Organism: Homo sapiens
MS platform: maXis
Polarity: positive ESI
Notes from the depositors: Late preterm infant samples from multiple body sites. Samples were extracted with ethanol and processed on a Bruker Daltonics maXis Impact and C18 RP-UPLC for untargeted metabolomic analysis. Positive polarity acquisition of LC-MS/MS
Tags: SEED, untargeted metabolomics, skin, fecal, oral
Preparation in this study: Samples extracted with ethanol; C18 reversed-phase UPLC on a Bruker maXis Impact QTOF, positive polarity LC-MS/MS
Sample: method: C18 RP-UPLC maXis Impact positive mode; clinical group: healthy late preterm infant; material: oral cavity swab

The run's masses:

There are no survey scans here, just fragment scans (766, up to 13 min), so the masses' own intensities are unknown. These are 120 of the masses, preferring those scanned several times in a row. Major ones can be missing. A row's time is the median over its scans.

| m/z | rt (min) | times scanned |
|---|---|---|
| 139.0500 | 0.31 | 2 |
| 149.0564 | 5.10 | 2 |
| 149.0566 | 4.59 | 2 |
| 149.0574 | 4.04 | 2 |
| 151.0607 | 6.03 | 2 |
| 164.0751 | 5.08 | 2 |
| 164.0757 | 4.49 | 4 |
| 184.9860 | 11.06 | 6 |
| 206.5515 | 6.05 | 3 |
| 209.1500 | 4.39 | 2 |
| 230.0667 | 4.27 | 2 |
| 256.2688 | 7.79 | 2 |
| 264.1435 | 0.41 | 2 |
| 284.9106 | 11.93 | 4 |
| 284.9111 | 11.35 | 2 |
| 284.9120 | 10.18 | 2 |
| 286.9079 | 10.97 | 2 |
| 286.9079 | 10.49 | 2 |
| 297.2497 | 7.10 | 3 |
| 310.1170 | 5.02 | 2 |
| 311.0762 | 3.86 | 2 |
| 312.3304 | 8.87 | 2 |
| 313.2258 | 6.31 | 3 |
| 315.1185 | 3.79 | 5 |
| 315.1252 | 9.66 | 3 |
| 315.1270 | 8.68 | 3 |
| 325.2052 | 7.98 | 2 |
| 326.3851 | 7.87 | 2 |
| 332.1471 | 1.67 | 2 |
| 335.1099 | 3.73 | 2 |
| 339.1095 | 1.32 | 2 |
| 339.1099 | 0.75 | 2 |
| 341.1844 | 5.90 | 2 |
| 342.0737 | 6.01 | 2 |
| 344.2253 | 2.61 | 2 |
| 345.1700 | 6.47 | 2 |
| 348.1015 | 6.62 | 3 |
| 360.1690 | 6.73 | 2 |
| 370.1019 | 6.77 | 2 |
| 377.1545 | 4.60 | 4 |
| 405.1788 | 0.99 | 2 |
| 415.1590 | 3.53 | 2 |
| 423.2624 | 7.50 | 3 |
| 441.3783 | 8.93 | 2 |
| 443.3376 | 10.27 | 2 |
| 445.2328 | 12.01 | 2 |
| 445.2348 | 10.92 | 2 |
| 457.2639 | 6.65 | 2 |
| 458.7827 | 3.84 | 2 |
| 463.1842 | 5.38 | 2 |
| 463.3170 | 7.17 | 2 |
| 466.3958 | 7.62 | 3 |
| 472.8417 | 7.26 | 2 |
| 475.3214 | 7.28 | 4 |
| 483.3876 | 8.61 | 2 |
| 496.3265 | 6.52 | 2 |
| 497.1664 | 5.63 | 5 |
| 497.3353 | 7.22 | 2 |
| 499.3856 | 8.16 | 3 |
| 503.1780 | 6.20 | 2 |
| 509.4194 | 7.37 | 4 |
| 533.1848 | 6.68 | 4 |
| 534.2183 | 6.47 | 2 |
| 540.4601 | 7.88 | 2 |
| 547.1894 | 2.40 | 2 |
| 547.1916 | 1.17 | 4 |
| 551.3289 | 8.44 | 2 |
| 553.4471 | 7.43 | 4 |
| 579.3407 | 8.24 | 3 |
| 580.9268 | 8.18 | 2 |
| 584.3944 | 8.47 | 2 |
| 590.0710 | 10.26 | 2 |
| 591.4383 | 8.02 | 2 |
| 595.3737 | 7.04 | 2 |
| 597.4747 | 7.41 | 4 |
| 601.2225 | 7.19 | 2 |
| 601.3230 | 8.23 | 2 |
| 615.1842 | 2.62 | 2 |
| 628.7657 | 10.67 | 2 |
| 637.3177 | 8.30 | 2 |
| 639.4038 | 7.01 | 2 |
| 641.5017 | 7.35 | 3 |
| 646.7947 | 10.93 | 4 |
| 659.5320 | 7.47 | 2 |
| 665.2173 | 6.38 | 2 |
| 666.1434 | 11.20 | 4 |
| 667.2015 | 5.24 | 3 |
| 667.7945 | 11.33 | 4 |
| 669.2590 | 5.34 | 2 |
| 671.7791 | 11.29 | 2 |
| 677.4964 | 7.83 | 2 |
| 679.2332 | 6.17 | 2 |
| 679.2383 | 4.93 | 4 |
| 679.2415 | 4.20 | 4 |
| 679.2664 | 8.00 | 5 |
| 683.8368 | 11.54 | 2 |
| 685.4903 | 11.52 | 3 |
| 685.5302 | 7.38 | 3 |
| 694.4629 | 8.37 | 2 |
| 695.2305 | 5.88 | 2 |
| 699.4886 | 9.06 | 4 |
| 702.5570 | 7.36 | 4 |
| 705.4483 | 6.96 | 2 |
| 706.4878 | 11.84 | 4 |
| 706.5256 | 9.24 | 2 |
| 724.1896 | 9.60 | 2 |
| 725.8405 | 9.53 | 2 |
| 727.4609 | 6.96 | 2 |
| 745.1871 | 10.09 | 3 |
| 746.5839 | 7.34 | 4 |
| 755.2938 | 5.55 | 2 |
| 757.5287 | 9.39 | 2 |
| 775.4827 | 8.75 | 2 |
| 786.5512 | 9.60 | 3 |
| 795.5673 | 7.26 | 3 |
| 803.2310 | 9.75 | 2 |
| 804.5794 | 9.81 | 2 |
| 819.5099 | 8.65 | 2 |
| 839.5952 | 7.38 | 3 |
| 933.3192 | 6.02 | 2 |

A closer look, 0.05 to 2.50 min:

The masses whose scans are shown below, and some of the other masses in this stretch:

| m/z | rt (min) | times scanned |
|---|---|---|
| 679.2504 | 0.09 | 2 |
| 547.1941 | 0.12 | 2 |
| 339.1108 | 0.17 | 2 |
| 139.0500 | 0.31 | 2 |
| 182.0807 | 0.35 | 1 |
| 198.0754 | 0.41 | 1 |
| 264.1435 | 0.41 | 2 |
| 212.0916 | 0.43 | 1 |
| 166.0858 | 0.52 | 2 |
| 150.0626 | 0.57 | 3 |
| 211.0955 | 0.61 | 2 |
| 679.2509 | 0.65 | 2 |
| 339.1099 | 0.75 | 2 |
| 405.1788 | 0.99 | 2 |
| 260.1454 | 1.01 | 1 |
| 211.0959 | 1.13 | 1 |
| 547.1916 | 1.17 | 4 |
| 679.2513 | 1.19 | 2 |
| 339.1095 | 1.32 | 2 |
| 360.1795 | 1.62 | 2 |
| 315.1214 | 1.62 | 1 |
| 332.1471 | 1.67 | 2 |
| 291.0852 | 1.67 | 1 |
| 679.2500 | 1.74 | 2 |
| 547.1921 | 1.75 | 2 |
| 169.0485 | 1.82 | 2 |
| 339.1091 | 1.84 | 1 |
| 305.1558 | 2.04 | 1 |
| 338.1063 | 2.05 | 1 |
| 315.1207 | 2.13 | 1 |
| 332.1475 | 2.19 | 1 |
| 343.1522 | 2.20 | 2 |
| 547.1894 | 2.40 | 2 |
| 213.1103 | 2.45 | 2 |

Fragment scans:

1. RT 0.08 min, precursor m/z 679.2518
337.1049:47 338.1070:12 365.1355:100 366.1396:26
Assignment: Ranked ion formulas (unconfirmed): C40H39O10+ 0.13. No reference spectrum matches.

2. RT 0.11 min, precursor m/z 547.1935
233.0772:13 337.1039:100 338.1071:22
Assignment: Ranked ion formulas (unconfirmed): C26H31N2O11+ 0.10. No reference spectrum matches.

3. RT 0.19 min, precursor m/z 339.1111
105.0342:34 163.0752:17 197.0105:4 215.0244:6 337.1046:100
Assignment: [M+Na]+ of C18H18O5; best candidate, uncertain: Diethylene glycol dibenzoate, O=C(OCCOCCOC(=O)c1ccccc1)c1ccccc1. The selected precursor is its M+2 isotope peak. (p = 0.68)

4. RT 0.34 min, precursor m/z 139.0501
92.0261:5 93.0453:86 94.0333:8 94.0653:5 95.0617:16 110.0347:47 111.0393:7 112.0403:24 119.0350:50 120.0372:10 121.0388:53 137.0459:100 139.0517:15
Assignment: Likely Urocanic acid, O=C(O)C=Cc1cnc[nH]1 (C6H6N2O2, [M+H]+).

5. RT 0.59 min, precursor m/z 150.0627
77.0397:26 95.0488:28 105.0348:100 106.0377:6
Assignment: The ion is C9H9O2+. The selected precursor is its M+1 isotope peak. (p = 0.94)

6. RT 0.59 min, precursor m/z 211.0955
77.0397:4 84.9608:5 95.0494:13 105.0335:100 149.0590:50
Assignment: Likely 2-(2-Hydroxyethoxy)ethyl benzoate, O=C(OCCOCCO)c1ccccc1 (C11H14O4, [M+H]+). (p = 0.75). Likely class: Benzene and substituted derivatives.
Ranked candidates for C11H14O4 [M+H]+:
2-(2-Hydroxyethoxy)ethyl benzoate, O=C(OCCOCCO)c1ccccc1, p=0.75
none of these, p=0.25
Annotated peaks:
77.0397 C6H5+ phenyl
95.0494 C6H7O+
105.0335 C7H5O+ benzoyl
149.0590 C9H9O2+ (loss of C2H6O2)

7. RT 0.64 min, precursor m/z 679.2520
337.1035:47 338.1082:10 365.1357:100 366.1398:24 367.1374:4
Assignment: Ranked ion formulas (unconfirmed): C40H39O10+ 0.15. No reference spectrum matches.

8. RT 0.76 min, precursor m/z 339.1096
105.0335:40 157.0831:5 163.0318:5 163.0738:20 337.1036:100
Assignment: [M+Na]+ of C18H18O5; best candidate, uncertain: Diethylene glycol dibenzoate, O=C(OCCOCCOC(=O)c1ccccc1)c1ccccc1. The selected precursor is its M+2 isotope peak. (p = 0.57)

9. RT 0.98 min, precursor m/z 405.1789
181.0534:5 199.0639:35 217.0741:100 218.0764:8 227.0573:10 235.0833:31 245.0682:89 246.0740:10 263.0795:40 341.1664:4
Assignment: Ranked ion formulas (unconfirmed): C19H25N4O6+ 0.09. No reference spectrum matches.

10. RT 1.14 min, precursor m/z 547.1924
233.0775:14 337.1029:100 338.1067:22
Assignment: Ranked ion formulas (unconfirmed): C26H31N2O11+ 0.10. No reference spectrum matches.

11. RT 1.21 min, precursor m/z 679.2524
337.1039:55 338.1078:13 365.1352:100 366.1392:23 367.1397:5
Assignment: Ranked ion formulas (unconfirmed): C40H39O10+ 0.15. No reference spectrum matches.

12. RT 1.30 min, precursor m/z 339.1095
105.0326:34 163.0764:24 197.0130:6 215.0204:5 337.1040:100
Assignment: [M+Na]+ of C18H18O5; best candidate, uncertain: Diethylene glycol dibenzoate, O=C(OCCOCCOC(=O)c1ccccc1)c1ccccc1. The selected precursor is its M+2 isotope peak. (p = 0.62)

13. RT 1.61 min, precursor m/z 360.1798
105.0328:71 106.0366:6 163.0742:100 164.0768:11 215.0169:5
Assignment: [M+NH4]+ of C20H22O5; best candidate, uncertain: Di(propylene glycol) dibenzoate, CC(COCC(C)OC(=O)c1ccccc1)OC(=O)c1ccccc1. (p = 0.63). Likely class: Benzene and substituted derivatives.
Ranked candidates for C20H22O5 [M+NH4]+:
Di(propylene glycol) dibenzoate, CC(COCC(C)OC(=O)c1ccccc1)OC(=O)c1ccccc1, p=0.63
2-(2-benzoyloxypropoxy)propyl benzoate, CC(COC(=O)c1ccccc1)OCC(C)OC(=O)c1ccccc1, p=0.14
2-(1-benzoyloxypropan-2-yloxy)propyl benzoate, CC(COC(=O)c1ccccc1)OC(C)COC(=O)c1ccccc1, p=0.06
3-(3-benzoyloxypropoxy)propyl benzoate, O=C(OCCCOCCCOC(=O)c1ccccc1)c1ccccc1, p=0.04
none of these, p=0.13
Annotated peaks:
105.0328 C7H5O+
163.0742 C10H11O2+

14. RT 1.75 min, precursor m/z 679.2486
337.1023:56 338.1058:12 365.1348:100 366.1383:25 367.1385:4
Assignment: Ranked ion formulas (unconfirmed): C29H43O18+ 0.23. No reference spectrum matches.

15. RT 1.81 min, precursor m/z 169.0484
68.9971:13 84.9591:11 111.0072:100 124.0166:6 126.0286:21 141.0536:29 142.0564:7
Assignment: [M+H]+ of C8H8O4; best candidate, uncertain: 2,6-Dimethoxyquinone, COC1=CC(=O)C=C(OC)C1=O. (p = 0.60).
Ranked candidates for C8H8O4 [M+H]+:
2,6-Dimethoxyquinone, COC1=CC(=O)C=C(OC)C1=O, p=0.60
2,5-Dimethoxy-1,4-benzoquinone, COC1=CC(=O)C(OC)=CC1=O, p=0.14
4,5-dimethoxycyclohexa-3,5-diene-1,2-dione, COC1=CC(=O)C(=O)C=C1OC, p=0.05
3,5-dimethoxycyclohexa-3,5-diene-1,2-dione, COC1=CC(=O)C(=O)C(OC)=C1, p=0.04
none of these, p=0.17
Annotated peaks:
68.9971 C3HO2+
111.0072 C5H3O3+ (loss of C3H6O)
141.0536 C7H9O3+ (loss of CO)

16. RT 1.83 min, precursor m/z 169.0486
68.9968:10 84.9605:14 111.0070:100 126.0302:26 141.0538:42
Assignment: [M+H]+ of C8H8O4; best candidate, uncertain: 2,6-Dimethoxyquinone, COC1=CC(=O)C=C(OC)C1=O. (p = 0.60).
Ranked candidates for C8H8O4 [M+H]+:
2,6-Dimethoxyquinone, COC1=CC(=O)C=C(OC)C1=O, p=0.60
2,5-Dimethoxy-1,4-benzoquinone, COC1=CC(=O)C(OC)=CC1=O, p=0.14
4,5-dimethoxycyclohexa-3,5-diene-1,2-dione, COC1=CC(=O)C(=O)C=C1OC, p=0.05
3,5-dimethoxycyclohexa-3,5-diene-1,2-dione, COC1=CC(=O)C(=O)C(OC)=C1, p=0.04
none of these, p=0.17
Annotated peaks:
68.9968 C3HO2+
111.0070 C5H3O3+ (loss of C3H6O)
141.0538 C7H9O3+ (loss of CO)

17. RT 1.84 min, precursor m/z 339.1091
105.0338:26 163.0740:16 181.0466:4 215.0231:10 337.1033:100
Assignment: [M+Na]+ of C18H18O5; best candidate, uncertain: Diethylene glycol dibenzoate, O=C(OCCOCCOC(=O)c1ccccc1)c1ccccc1. The selected precursor is its M+2 isotope peak. (p = 0.64)

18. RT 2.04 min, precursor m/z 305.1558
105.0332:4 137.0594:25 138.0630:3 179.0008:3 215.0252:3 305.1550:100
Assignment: Likely Hexaethylene glycol, OCCOCCOCCOCCOCCOCCO (C12H26O7, [M+Na]+). Another ion of the same compound would help confirm this. (p = 0.77)

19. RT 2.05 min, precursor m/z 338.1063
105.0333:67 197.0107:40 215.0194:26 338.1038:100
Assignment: [M+Na]+ of C18H18O5; best candidate, uncertain: Diethylene glycol dibenzoate, O=C(OCCOCCOC(=O)c1ccccc1)c1ccccc1. The selected precursor is its M+1 isotope peak. (p = 0.63)

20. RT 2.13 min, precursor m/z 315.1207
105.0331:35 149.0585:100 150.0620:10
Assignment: Likely Diethylene glycol dibenzoate, O=C(OCCOCCOC(=O)c1ccccc1)c1ccccc1 (C18H18O5, [M+H]+). This scan alone may not settle the call. (p = 0.80).
Ranked candidates for C18H18O5 [M+H]+:
Diethylene glycol dibenzoate, O=C(OCCOCCOC(=O)c1ccccc1)c1ccccc1, p=0.80
none of these, p=0.20
Annotated peaks:
105.0331 C7H5O+ benzoyl
149.0585 C9H9O2+

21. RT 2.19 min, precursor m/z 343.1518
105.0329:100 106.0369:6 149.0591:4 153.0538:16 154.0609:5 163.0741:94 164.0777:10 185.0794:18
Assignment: [M+H]+ of C20H22O5; best candidate, uncertain: Di(propylene glycol) dibenzoate, CC(COCC(C)OC(=O)c1ccccc1)OC(=O)c1ccccc1. (p = 0.59).
Ranked candidates for C20H22O5 [M+H]+:
Di(propylene glycol) dibenzoate, CC(COCC(C)OC(=O)c1ccccc1)OC(=O)c1ccccc1, p=0.59
2-(2-benzoyloxypropoxy)propyl benzoate, CC(COC(=O)c1ccccc1)OCC(C)OC(=O)c1ccccc1, p=0.11
3-(3-benzoyloxypropoxy)propyl benzoate, O=C(OCCCOCCCOC(=O)c1ccccc1)c1ccccc1, p=0.10
2-(1-benzoyloxypropan-2-yloxy)propyl benzoate, CC(COC(=O)c1ccccc1)OC(C)COC(=O)c1ccccc1, p=0.09
none of these, p=0.11
Annotated peaks:
105.0329 C7H5O+
149.0591 C9H9O2+
153.0538 C8H9O3+
163.0741 C10H11O2+
185.0794 C9H13O4+

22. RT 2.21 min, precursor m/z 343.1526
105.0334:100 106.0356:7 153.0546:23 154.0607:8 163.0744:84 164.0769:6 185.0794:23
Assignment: [M+H]+ of C20H22O5; best candidate, uncertain: Di(propylene glycol) dibenzoate, CC(COCC(C)OC(=O)c1ccccc1)OC(=O)c1ccccc1. (p = 0.58). Likely class: Benzene and substituted derivatives.
Ranked candidates for C20H22O5 [M+H]+:
Di(propylene glycol) dibenzoate, CC(COCC(C)OC(=O)c1ccccc1)OC(=O)c1ccccc1, p=0.58
2-(2-benzoyloxypropoxy)propyl benzoate, CC(COC(=O)c1ccccc1)OCC(C)OC(=O)c1ccccc1, p=0.11
3-(3-benzoyloxypropoxy)propyl benzoate, O=C(OCCCOCCCOC(=O)c1ccccc1)c1ccccc1, p=0.10
2-(1-benzoyloxypropan-2-yloxy)propyl benzoate, CC(COC(=O)c1ccccc1)OC(C)COC(=O)c1ccccc1, p=0.09
none of these, p=0.12
Annotated peaks:
105.0334 C7H5O+
153.0546 C8H9O3+
163.0744 C10H11O2+
185.0794 C9H13O4+

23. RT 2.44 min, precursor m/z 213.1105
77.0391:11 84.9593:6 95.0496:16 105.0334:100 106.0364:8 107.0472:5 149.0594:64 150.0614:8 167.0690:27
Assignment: Likely formula C11H16O4 ([M+H]+, ion C11H17O4+). (p = 0.86).
Ranked candidates for C11H16O4 [M+H]+:
4-(3-hydroxypropyl)-2,6-dimethoxyphenol, COc1cc(CCCO)cc(OC)c1O, p=0.11
2-[2-hydroxyethoxy(phenyl)methoxy]ethanol, OCCOC(OCCO)c1ccccc1, p=0.04
none of these, p=0.85
Annotated peaks:
77.0391 C6H5+
95.0496 C6H7O+
105.0334 C7H5O+
149.0594 C9H9O2+
167.0690 C9H11O3+ (loss of C2H6O)

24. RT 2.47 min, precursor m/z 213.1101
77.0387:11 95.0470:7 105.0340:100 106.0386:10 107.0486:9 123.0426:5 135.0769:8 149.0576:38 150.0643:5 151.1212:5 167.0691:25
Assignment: Likely formula C11H16O4 ([M+H]+, ion C11H17O4+). This scan alone may not settle the call. (p = 0.90).
Annotated peaks:
77.0387 C6H5+
105.0340 C7H5O+
107.0486 C7H7O+
123.0426 C7H7O2+ (loss of C4H10O2)
167.0691 C9H11O3+ (loss of C2H6O)

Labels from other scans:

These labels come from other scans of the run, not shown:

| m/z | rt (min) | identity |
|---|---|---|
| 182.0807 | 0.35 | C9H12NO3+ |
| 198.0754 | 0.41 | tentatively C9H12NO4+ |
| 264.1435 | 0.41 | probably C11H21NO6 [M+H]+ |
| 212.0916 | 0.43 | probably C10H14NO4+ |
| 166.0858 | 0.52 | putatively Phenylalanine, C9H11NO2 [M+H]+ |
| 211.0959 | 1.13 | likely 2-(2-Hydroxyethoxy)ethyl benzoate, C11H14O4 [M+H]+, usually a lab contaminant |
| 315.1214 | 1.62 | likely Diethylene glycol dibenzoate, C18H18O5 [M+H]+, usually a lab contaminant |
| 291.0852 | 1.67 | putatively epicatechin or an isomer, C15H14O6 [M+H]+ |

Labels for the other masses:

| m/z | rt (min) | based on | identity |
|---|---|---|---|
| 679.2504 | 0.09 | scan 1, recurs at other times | no label (perhaps background, or a peak's tail) |
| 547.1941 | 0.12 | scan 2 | no label |
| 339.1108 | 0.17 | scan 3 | perhaps an isotope peak of C18H18NaO5+ |
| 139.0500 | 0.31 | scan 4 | likely Urocanic acid, C6H6N2O2 [M+H]+ |
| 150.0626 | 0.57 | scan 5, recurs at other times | perhaps an isotope peak of C9H9O2+ (perhaps background, or a peak's tail) |
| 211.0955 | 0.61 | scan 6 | likely 2-(2-Hydroxyethoxy)ethyl benzoate, C11H14O4 [M+H]+, usually a lab contaminant |
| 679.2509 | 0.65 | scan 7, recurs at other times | no label (perhaps background, or a peak's tail) |
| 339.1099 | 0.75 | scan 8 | perhaps an isotope peak of C18H18NaO5+ |
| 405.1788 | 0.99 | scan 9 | no label |
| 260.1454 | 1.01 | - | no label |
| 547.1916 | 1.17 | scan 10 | no label |
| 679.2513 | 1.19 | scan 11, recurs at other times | no label (perhaps background, or a peak's tail) |
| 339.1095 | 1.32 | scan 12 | perhaps an isotope peak of C18H18NaO5+ |
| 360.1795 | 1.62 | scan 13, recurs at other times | tentatively Di(propylene glycol) dibenzoate, C20H22O5 [M+NH4]+, usually a lab contaminant (perhaps background, or a peak's tail) |
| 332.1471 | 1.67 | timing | probably [M+NH4]+ of the molecule that gives 315.1214 (likely Diethylene glycol dibenzoate), usually a lab contaminant |
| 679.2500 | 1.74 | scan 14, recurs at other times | no label (perhaps background, or a peak's tail) |
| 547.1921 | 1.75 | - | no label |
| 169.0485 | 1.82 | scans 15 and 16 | tentatively 2,6-Dimethoxyquinone, C8H8O4 [M+H]+ |
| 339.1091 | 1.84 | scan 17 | perhaps an isotope peak of C18H18NaO5+ |
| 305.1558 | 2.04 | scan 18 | likely Hexaethylene glycol, C12H26O7 [M+Na]+, usually a lab contaminant |
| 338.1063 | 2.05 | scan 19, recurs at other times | perhaps an isotope peak of C18H18NaO5+ (perhaps background, or a peak's tail) |
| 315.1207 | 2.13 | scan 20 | likely Diethylene glycol dibenzoate, C18H18O5 [M+H]+, usually a lab contaminant |
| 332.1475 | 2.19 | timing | probably [M+NH4]+ of the molecule that gives 315.1207 (likely Diethylene glycol dibenzoate), usually a lab contaminant |
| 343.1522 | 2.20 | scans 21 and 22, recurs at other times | tentatively Di(propylene glycol) dibenzoate, C20H22O5 [M+H]+, usually a lab contaminant (perhaps background, or a peak's tail) |
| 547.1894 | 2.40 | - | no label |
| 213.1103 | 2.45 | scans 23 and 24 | probably C11H16O4 [M+H]+ |

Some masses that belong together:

- At 1.62 min, 2 masses probably come from one molecule, likely Diethylene glycol dibenzoate (C18H18O5), usually a lab contaminant: 315.1214 [M+H]+ and 332.1471 [M+NH4]+.
- At 2.13 min, 2 masses probably come from one molecule, likely Diethylene glycol dibenzoate (C18H18O5), usually a lab contaminant: 315.1207 [M+H]+ and 332.1475 [M+NH4]+.